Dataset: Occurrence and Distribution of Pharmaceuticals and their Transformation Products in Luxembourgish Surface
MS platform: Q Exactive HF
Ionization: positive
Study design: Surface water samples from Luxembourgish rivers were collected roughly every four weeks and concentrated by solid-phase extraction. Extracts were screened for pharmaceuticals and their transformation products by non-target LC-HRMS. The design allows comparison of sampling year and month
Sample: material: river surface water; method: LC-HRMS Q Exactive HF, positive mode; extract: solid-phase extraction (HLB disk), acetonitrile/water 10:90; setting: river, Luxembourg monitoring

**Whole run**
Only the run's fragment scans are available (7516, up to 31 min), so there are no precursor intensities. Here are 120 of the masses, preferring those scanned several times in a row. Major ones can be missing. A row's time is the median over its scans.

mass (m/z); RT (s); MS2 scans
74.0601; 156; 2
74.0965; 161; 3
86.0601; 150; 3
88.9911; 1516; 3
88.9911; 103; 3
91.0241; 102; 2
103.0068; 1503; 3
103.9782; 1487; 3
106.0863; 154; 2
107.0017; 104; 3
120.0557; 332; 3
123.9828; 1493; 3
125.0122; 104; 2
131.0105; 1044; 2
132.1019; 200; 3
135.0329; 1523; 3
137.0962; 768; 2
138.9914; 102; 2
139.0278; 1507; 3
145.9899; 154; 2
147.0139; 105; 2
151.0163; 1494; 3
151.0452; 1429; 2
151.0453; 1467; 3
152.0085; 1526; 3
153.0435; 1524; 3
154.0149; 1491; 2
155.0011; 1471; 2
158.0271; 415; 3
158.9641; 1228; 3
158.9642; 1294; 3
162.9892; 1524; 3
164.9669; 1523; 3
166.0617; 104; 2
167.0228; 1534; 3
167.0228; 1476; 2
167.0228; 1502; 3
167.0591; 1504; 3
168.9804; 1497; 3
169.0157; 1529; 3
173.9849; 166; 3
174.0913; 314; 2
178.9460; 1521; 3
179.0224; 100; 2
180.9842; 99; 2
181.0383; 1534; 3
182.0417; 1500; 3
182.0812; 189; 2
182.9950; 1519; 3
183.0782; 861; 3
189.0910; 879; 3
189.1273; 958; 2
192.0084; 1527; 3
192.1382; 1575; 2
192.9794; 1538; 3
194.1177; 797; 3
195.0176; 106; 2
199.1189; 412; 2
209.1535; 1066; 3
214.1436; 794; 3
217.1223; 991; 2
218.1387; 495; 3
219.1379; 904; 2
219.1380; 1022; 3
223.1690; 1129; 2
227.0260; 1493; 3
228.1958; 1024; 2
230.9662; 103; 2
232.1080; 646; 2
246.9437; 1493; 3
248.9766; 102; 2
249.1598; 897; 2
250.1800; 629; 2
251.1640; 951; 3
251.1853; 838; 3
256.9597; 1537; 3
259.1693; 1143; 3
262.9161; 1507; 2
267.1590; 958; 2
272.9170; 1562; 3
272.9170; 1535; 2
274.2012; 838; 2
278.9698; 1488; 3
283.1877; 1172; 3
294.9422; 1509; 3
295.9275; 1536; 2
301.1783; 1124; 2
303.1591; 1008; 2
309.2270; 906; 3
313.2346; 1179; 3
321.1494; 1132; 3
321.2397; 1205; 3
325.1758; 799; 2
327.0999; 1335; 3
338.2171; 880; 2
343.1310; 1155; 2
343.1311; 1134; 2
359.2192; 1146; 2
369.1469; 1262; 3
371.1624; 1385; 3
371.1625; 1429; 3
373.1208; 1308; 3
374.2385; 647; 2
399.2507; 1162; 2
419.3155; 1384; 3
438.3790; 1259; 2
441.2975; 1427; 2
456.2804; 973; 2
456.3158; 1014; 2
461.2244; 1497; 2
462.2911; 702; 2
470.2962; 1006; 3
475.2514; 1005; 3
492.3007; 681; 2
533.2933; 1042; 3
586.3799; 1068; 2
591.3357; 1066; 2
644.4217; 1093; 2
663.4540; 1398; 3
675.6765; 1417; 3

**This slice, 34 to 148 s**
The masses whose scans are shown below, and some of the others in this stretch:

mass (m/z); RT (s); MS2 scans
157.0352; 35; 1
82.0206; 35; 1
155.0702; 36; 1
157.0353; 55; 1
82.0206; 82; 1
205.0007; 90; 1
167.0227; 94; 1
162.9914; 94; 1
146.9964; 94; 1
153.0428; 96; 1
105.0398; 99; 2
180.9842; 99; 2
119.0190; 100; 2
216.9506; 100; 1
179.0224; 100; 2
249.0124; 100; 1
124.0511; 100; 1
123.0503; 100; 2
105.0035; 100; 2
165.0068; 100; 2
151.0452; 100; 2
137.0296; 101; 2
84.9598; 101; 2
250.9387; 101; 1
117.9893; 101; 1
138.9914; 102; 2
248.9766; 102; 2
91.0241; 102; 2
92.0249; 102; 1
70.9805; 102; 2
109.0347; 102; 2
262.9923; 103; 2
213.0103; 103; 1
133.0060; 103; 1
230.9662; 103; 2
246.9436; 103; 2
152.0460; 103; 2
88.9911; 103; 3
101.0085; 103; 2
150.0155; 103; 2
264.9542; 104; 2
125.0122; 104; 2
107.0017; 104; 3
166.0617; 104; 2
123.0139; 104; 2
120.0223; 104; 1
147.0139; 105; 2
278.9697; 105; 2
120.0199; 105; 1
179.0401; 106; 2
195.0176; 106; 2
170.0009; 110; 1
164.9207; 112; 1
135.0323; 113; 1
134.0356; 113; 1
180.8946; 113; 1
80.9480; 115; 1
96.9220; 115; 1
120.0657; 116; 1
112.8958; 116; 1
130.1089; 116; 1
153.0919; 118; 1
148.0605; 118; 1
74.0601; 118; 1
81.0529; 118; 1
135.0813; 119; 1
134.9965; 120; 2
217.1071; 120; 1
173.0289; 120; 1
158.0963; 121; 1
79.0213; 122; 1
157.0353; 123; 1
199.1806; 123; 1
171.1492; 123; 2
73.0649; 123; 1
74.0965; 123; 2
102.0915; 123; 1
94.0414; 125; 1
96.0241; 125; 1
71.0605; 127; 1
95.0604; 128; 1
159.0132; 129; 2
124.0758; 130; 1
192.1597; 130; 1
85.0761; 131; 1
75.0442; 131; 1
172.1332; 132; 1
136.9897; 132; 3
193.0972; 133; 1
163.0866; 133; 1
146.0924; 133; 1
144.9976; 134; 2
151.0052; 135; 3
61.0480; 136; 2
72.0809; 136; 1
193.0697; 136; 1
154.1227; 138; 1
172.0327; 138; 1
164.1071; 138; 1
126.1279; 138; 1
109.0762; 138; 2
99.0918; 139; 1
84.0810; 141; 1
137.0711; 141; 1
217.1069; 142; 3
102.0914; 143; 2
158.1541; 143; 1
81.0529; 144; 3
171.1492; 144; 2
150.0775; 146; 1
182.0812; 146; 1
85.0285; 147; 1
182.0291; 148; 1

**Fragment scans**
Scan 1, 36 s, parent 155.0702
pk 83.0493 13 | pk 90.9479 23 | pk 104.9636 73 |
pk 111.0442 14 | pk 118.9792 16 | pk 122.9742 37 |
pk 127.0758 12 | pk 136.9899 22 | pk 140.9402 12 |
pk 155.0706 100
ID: Best ion formula, uncertain: C8H11O3+. Possibly formed in the source.

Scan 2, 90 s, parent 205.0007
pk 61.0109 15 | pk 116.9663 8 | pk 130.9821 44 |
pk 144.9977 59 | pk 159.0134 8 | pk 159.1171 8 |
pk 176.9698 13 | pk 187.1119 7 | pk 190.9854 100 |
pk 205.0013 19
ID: Mass differences fit C2H4 to 176.9698.

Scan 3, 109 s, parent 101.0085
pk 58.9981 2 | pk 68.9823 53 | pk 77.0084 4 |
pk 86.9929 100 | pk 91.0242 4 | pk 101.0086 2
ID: Likely magnesium adduct ion: MgC2H5O3+.

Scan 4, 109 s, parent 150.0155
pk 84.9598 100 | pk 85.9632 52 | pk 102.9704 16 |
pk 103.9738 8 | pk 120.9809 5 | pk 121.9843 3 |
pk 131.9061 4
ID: Reads as inorganic or metal-containing ion.

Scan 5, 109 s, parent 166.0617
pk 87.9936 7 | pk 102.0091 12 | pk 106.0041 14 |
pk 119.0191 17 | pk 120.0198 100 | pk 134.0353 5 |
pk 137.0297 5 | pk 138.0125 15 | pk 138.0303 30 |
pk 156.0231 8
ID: Ion C7H8N3O2+, likely [M+H]+ of C7H7N3O2; structure open.
Peak formulas, by exact mass: 138.0303 C5H4N3O2+ loss of C2H4; 134.0353 C6H4N3O+ loss of CH4O; 106.0041 C4N3O+ loss of C3H8O

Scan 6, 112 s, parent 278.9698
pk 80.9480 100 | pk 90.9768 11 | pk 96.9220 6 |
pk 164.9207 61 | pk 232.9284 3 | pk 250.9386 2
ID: Reads as inorganic or metal-containing ion.

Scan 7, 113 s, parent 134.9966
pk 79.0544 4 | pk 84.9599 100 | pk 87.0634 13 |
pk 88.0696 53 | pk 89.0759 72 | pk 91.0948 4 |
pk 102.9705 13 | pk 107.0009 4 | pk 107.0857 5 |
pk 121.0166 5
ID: Reads as inorganic or metal-containing ion. This scan alone may not settle the call.

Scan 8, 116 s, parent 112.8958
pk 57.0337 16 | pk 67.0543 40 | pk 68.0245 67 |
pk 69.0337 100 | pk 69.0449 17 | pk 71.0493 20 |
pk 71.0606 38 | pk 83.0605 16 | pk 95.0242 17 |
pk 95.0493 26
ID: No confident match or formula.

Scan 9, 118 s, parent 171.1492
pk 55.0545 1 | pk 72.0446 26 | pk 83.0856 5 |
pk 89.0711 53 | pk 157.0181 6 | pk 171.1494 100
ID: Ion C9H19N2O+, likely [M+H]+ of C9H18N2O; structure open.
Peak formulas, by exact mass: 171.1494 precursor; 89.0711 C3H9N2O+ loss of C6H10; 83.0856 C6H11+ loss of C3H8N2O; 72.0446 C3H6NO+ loss of C6H13N
Possible structures for C9H18N2O [M+H]+ (probability): 0.14 3-Cyclohexyl-1,1-dimethylurea, CN(C)C(=O)NC1CCCCC1; 0.86 other

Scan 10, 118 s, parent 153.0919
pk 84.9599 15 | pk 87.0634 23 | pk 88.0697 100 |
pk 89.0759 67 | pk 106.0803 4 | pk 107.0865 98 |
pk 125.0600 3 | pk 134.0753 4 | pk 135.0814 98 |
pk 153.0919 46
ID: Mass differences fit H2O to 135.0814, CH2O2 to 107.0865, CH2O2 + H2O to 89.0759.

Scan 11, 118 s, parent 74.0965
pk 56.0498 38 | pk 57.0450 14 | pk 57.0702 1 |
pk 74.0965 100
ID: Best ion formula, uncertain: C4H12N+.

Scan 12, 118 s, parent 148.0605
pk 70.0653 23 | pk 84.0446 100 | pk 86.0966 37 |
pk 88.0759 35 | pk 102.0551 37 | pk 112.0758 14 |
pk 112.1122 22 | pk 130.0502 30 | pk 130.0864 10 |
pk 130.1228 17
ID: [M+H]+ of C5H9NO4, probably glutamic acid, NC(CCC(=O)O)C(=O)O. Likely class: Carboxylic acids and derivatives.
Peak formulas, by exact mass: 130.0502 C5H8NO3+ loss of H2O; 102.0551 C4H8NO2+ loss of CH2O2; 84.0446 C4H6NO+ loss of CH2O2 + H2O; 70.0653 C4H8N+ loss of CH2O4
Possible structures for C5H9NO4 [M+H]+ (probability): 0.79 glutamic acid, NC(CCC(=O)O)C(=O)O; 0.04 threo-beta-Methylaspartic acid, CC(C(=O)O)C(N)C(=O)O; 0.17 other

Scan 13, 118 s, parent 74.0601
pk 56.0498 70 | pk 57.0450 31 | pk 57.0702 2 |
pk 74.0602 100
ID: Ion C3H8NO+, likely [M+H]+ of C3H7NO; structure open.
Peak formulas, by exact mass: 74.0602 precursor; 56.0498 C3H6N+ loss of H2O
Possible structures for C3H7NO [M+H]+ (probability): 0.18 N-Methylacetamide, CNC(C)=O; 0.08 Dimethylformamide, CN(C)C=O; 0.05 Oxazolidine, C1COCN1; 0.05 Acetone oxime, CC(C)=NO; 0.04 Propanamide, CCC(N)=O; 0.60 other

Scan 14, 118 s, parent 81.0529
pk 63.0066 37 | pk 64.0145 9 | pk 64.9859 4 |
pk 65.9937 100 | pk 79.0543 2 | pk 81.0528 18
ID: Best ion formula, uncertain: C5H6N+. What was isolated is the M+1 isotope of that ion.

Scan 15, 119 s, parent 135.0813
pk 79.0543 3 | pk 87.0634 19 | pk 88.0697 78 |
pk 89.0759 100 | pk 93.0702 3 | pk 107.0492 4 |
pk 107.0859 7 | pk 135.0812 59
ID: Mass differences fit CH2O2 to 89.0759. Fragments with one fitting formula: 107.0859 C8H11+.

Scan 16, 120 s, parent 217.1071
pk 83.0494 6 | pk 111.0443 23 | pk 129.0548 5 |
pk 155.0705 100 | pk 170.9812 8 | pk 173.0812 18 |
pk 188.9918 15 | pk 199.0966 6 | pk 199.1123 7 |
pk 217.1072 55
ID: Ion C10H17O5+, likely [M+H]+ of C10H16O5; structure open.
Peak formulas, by exact mass: 217.1072 precursor; 199.0966 C10H15O4+ loss of H2O; 173.0812 C8H13O4+ loss of C2H4O; 155.0705 C8H11O3+ loss of C2H6O2; 129.0548 C6H9O3+ loss of C4H8O2; 111.0443 C6H7O2+; 83.0494 C5H7O+
Possible structures (probability): 0.21 Lactone G (AA-DEG), O=C1CCCCC(=O)OCCOCCO1 as [M+H]+; 0.06 bis(2-hydroxyethyl) hexanedioate, O=C(CCCCC(=O)OCCO)OCCO as [M+H-H2O]+; 0.73 other

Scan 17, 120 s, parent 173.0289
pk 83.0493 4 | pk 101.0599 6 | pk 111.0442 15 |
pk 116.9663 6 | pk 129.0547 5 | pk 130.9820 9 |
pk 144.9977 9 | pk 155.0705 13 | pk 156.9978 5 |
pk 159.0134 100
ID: Fragments with one fitting formula: 111.0442 C6H7O2+, 101.0599 C5H9O2+.

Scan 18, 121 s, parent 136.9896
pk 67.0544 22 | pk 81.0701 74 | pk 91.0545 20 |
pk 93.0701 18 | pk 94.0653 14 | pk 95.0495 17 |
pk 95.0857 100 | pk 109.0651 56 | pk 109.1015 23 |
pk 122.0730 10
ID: Not annotated.

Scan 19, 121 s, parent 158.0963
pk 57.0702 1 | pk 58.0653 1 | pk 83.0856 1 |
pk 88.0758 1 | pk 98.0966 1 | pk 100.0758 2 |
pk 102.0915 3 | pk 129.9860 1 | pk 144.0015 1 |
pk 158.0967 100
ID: Best ion formula, uncertain: C11H12N+. This spectrum alone may not be enough to confirm it.

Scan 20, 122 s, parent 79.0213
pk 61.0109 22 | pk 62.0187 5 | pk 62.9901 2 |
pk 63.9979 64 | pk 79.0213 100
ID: Dimethyl sulfoxide, C[S+](C)[O-]; C2H6OS, [M+H]+. No standard was run.
Peak formulas, by exact mass: 79.0213 precursor; 61.0109 C2H5S+ loss of H2O
Possible structures for C2H6OS [M+H]+ (probability): 0.90 Dimethyl sulfoxide, C[S+](C)[O-]; 0.10 other

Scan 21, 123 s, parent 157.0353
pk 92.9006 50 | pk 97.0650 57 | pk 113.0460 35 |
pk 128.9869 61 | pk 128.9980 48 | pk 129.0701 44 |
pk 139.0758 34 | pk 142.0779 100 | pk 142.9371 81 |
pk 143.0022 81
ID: Mass differences fit CO2 to 113.0460.

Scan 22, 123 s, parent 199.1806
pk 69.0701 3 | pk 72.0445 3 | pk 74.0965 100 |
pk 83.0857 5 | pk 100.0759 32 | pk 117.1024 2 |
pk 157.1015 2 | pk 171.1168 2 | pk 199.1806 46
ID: Tentatively 3-cyclohexyl-1,1-diethylurea, CCN(CC)C(=O)NC1CCCCC1 or a related isomer (C11H22N2O, [M+H]+). Likely class: Organic carbonic acids and derivatives.
Peak formulas, by exact mass: 199.1806 precursor; 100.0759 C5H10NO+ loss of C6H13N; 83.0857 C6H11+; 74.0965 C4H12N+
Possible structures for C11H22N2O [M+H]+ (probability): 0.28 3-cyclohexyl-1,1-diethylurea, CCN(CC)C(=O)NC1CCCCC1; 0.72 other

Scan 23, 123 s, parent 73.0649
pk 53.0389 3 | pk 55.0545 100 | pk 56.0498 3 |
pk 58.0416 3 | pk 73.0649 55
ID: Ion C4H9O+, likely [M+H]+ of C4H8O; structure open. Likely class: Organooxygen compounds.
Peak formulas, by exact mass: 73.0649 precursor; 55.0545 C4H7+ loss of H2O
Possible structures for C4H8O [M+H]+ (probability): 0.47 Butanone, CCC(C)=O; 0.11 2-methylpropanal, CC(C)C=O; 0.42 other

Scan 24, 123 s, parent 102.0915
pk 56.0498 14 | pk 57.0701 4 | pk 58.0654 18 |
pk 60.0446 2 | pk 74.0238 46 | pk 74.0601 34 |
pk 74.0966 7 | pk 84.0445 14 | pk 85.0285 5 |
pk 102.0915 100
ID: Composition C5H12NO+; not identified further.
Peak formulas, by exact mass: 102.0915 precursor; 74.0966 C4H12N+ loss of CO; 74.0601 C3H8NO+ loss of C2H4; 58.0654 C3H8N+ loss of C2H4O; 57.0701 C4H9+ loss of CH3NO; 56.0498 C3H6N+ loss of C2H6O

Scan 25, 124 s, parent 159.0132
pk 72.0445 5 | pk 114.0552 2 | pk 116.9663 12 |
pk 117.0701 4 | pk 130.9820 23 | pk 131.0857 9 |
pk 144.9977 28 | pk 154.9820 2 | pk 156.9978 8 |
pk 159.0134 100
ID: Mass differences fit C2H4 to 130.9820, C3H6 to 116.9663.

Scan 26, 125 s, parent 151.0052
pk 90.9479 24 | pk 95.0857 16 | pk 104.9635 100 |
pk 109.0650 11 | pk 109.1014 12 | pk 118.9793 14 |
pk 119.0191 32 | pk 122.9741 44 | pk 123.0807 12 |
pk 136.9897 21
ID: Reads as inorganic or metal-containing ion.

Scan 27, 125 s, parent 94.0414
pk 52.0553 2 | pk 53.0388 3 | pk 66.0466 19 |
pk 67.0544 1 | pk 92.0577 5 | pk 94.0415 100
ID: Mass differences fit CO to 66.0466. Fragments with one fitting formula: 53.0388 C4H5+.

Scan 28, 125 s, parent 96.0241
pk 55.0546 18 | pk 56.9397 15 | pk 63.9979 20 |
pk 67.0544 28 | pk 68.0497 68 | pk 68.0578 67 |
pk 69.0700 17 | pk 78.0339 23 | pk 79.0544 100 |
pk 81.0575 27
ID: Mass differences fit CH4O to 63.9979.

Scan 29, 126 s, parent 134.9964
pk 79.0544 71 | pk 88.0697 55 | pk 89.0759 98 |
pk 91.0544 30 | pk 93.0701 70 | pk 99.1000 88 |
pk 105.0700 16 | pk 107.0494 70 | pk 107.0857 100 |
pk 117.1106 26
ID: Reads as inorganic or metal-containing ion. This scan alone may not settle the call.

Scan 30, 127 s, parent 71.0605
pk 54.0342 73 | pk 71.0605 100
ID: Tentatively Aminopropionitrile, N#CCCN or a related isomer (C3H6N2, [M+H]+). Likely class: Organonitrogen compounds.
Peak formulas, by exact mass: 71.0605 precursor; 54.0342 C3H4N+ loss of NH3
Possible structures for C3H6N2 [M+H]+ (probability): 0.47 Aminopropionitrile, N#CCCN; 0.53 other

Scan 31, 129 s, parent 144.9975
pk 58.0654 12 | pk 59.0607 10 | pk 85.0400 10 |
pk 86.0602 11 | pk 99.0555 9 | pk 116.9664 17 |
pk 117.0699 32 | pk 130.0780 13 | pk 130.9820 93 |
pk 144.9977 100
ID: Reads as inorganic or metal-containing ion.

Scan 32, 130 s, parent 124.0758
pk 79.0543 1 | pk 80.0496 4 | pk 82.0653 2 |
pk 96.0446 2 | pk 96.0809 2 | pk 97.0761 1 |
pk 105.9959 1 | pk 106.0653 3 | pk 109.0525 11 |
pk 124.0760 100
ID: Ion C7H10NO+, likely [M+H]+ of C7H9NO; structure open.
Peak formulas, by exact mass: 124.0760 precursor; 109.0525 C6H7NO+•; 106.0653 C7H8N+ loss of H2O; 96.0809 C6H10N+ loss of CO; 96.0446 C5H6NO+ loss of C2H4; 82.0653 C5H8N+ loss of C2H2O; 80.0496 C5H6N+ loss of C2H4O; 79.0543 C6H7+ loss of CH3NO
Possible structures for C7H9NO [M+H]+ (probability): 0.06 2-ethylpyridin-3-ol, CCc1ncccc1O; 0.04 5-ethylpyridin-3-ol, CCc1cncc(O)c1; 0.90 other

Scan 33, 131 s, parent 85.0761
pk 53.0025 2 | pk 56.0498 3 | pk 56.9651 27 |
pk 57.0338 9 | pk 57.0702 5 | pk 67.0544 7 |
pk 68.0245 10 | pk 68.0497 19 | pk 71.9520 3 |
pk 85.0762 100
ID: Ion C4H9N2+, likely [M+H]+ of C4H8N2; structure open.

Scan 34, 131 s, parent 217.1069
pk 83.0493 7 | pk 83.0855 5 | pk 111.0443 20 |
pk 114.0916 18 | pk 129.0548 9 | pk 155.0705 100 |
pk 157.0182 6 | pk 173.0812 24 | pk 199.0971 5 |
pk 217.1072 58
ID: Ion C10H17O5+, likely [M+H]+ of C10H16O5; structure open.
Peak formulas, by exact mass: 217.1072 precursor; 199.0971 C10H15O4+ loss of H2O; 173.0812 C8H13O4+ loss of C2H4O; 155.0705 C8H11O3+ loss of C2H6O2; 129.0548 C6H9O3+ loss of C4H8O2; 111.0443 C6H7O2+; 83.0855 C6H11+; 83.0493 C5H7O+

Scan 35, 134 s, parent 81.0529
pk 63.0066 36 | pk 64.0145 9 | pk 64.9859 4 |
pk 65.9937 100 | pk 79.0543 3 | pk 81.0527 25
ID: Best ion formula, uncertain: C5H6N+. What was isolated is the M+1 isotope of that ion.

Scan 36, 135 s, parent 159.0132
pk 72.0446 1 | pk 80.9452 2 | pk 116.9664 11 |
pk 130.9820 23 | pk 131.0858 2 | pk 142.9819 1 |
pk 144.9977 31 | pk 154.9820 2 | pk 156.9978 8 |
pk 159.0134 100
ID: Mass differences fit C2H4 to 130.9820, C3H6 to 116.9664.

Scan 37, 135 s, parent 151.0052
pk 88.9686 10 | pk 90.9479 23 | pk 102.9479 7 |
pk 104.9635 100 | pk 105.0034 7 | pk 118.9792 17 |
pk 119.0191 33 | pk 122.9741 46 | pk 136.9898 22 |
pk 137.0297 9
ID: Reads as inorganic or metal-containing ion.

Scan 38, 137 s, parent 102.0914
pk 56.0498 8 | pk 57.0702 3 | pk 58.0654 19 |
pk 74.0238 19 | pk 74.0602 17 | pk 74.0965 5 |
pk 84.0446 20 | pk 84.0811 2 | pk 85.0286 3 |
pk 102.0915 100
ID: Composition C5H12NO+; not identified further.
Peak formulas, by exact mass: 102.0915 precursor; 84.0811 C5H10N+ loss of H2O; 74.0965 C4H12N+ loss of CO; 74.0602 C3H8NO+ loss of C2H4; 58.0654 C3H8N+ loss of C2H4O; 57.0702 C4H9+ loss of CH3NO; 56.0498 C3H6N+ loss of C2H6O

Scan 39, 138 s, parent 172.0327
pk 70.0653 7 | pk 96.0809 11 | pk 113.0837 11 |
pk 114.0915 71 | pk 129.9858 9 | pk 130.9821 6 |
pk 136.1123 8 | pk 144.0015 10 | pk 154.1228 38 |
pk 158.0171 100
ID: Best ion formula, uncertain: C3H7N3NaO4+. This ion alone may not settle the call.

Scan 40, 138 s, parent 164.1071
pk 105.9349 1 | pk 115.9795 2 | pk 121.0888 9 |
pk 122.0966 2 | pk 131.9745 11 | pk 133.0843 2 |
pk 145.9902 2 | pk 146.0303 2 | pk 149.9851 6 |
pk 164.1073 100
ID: Best ion formula, uncertain: C10H14NO+.

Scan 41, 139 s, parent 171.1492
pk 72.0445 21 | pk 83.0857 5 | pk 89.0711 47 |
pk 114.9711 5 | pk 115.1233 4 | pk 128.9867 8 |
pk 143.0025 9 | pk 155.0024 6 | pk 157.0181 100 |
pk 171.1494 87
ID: Best ion formula, uncertain: C9H19N2O+.

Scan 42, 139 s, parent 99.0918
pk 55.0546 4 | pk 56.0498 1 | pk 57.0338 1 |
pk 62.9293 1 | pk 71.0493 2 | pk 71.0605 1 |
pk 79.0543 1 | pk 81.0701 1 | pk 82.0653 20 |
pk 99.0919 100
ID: Ion C5H11N2+, likely [M+H]+ of C5H10N2; structure open.
Peak formulas, by exact mass: 99.0919 precursor; 82.0653 C5H8N+ loss of NH3; 55.0546 C4H7+ loss of CH4N2
Possible structures for C5H10N2 [M+H]+ (probability): 0.24 5-aminopentanenitrile, N#CCCCCN; 0.76 other

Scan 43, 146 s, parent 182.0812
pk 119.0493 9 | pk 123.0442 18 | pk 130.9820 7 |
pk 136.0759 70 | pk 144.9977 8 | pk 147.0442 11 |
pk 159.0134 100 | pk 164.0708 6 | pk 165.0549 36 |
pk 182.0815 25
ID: [M+H]+ of C9H11NO3, probably Tyrosine, NC(Cc1ccc(O)cc1)C(=O)O. Likely class: Carboxylic acids and derivatives.
Peak formulas, by exact mass: 182.0815 precursor; 165.0549 C9H9O3+ loss of NH3; 164.0708 C9H10NO2+ loss of H2O; 147.0442 C9H7O2+ loss of H2O + NH3; 136.0759 C8H10NO+ tyrosine immonium; 123.0442 C7H7O2+ loss of C2H5NO; 119.0493 C8H7O+ loss of CH5NO2
Possible structures for C9H11NO3 [M+H]+ (probability): 0.86 Tyrosine, NC(Cc1ccc(O)cc1)C(=O)O; 0.14 other

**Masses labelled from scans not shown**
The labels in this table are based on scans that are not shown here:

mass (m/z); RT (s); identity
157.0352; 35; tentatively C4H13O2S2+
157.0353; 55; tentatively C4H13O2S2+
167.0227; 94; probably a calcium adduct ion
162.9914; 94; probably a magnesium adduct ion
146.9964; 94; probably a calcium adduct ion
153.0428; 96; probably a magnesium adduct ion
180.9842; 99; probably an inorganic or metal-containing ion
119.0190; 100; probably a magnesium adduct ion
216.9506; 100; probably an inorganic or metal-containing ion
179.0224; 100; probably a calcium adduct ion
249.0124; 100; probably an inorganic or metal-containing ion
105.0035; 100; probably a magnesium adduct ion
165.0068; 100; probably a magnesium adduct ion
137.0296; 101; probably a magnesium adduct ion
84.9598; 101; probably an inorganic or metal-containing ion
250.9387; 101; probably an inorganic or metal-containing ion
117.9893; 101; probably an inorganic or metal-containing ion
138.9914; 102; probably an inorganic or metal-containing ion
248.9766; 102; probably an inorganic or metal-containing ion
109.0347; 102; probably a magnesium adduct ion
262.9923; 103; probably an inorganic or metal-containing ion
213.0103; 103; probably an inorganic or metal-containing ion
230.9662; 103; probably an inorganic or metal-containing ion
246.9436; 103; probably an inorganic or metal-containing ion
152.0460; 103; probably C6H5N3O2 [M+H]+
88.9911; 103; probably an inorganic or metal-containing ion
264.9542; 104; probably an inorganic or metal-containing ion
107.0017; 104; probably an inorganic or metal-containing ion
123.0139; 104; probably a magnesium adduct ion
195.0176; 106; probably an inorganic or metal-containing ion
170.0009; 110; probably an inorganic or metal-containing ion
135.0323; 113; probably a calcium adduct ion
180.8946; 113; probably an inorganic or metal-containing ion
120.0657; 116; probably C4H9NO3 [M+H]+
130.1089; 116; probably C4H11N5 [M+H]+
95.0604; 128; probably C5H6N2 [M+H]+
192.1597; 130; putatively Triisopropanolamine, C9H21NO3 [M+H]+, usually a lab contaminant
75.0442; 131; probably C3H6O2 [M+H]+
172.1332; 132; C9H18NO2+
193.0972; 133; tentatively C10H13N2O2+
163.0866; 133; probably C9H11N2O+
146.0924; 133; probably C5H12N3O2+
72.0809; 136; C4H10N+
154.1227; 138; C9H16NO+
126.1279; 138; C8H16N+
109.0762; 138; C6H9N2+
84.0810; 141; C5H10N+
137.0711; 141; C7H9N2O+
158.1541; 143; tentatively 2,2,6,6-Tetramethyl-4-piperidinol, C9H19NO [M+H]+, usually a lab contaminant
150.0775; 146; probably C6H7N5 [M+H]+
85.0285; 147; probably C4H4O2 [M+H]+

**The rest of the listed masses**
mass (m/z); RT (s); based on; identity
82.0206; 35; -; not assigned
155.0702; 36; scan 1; tentatively C8H11O3+
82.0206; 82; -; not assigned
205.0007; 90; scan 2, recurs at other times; not assigned (perhaps background, or a peak's tail)
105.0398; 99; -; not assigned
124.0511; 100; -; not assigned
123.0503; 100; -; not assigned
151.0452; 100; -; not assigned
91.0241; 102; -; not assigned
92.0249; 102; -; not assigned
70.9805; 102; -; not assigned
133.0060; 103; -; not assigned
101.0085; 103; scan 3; probably a magnesium adduct ion
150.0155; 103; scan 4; probably an inorganic or metal-containing ion
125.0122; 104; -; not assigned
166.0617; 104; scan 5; probably C7H7N3O2 [M+H]+
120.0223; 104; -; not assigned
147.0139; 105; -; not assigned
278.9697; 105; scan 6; probably an inorganic or metal-containing ion
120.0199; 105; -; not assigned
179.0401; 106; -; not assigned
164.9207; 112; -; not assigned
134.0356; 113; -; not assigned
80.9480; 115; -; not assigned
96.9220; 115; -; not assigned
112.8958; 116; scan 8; not assigned
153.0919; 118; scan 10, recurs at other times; not assigned (perhaps background, or a peak's tail)
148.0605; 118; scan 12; likely glutamic acid, C5H9NO4 [M+H]+
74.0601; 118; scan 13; probably C3H7NO [M+H]+
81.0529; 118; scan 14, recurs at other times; perhaps an isotope peak of C5H6N+ (perhaps background, or a peak's tail)
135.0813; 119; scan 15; not assigned
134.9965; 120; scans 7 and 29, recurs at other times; probably an inorganic or metal-containing ion (perhaps background, or a peak's tail)
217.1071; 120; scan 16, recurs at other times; probably C10H16O5 [M+H]+ (perhaps background, or a peak's tail)
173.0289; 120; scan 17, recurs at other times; not assigned (perhaps background, or a peak's tail)
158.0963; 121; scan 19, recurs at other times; tentatively C11H12N+ (perhaps background, or a peak's tail)
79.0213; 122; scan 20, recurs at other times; Dimethyl sulfoxide, C2H6OS [M+H]+, usually a lab contaminant (perhaps background, or a peak's tail)
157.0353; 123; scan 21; not assigned
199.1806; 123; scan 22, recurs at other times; tentatively 3-cyclohexyl-1,1-diethylurea or an isomer, C11H22N2O [M+H]+ (perhaps background, or a peak's tail)
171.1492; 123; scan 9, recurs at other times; probably C9H18N2O [M+H]+ (perhaps background, or a peak's tail)
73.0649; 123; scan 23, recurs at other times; probably C4H8O [M+H]+ (perhaps background, or a peak's tail)
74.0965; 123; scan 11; tentatively C4H12N+
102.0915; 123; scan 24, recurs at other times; C5H12NO+ (perhaps background, or a peak's tail)
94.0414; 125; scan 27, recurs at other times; not assigned (perhaps background, or a peak's tail)
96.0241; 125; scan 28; not assigned
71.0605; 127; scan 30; tentatively Aminopropionitrile or an isomer, C3H6N2 [M+H]+
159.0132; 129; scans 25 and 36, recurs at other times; not assigned (perhaps background, or a peak's tail)
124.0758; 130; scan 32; probably C7H9NO [M+H]+
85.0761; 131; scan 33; probably C4H8N2 [M+H]+
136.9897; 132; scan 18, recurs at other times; not assigned (perhaps background, or a peak's tail)
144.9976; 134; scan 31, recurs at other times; probably an inorganic or metal-containing ion (perhaps background, or a peak's tail)
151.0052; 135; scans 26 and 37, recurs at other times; probably an inorganic or metal-containing ion (perhaps background, or a peak's tail)
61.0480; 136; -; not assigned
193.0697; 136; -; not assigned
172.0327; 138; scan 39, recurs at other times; tentatively C3H7N3NaO4+ (perhaps background, or a peak's tail)
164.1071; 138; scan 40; tentatively C10H14NO+
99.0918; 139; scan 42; probably C5H10N2 [M+H]+
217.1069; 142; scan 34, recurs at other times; probably C10H16O5 [M+H]+ (perhaps background, or a peak's tail)
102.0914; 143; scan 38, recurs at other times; C5H12NO+ (perhaps background, or a peak's tail)
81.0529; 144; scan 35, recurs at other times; perhaps an isotope peak of C5H6N+ (perhaps background, or a peak's tail)
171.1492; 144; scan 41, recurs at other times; tentatively C9H19N2O+ (perhaps background, or a peak's tail)
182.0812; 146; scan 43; likely Tyrosine, C9H11NO3 [M+H]+
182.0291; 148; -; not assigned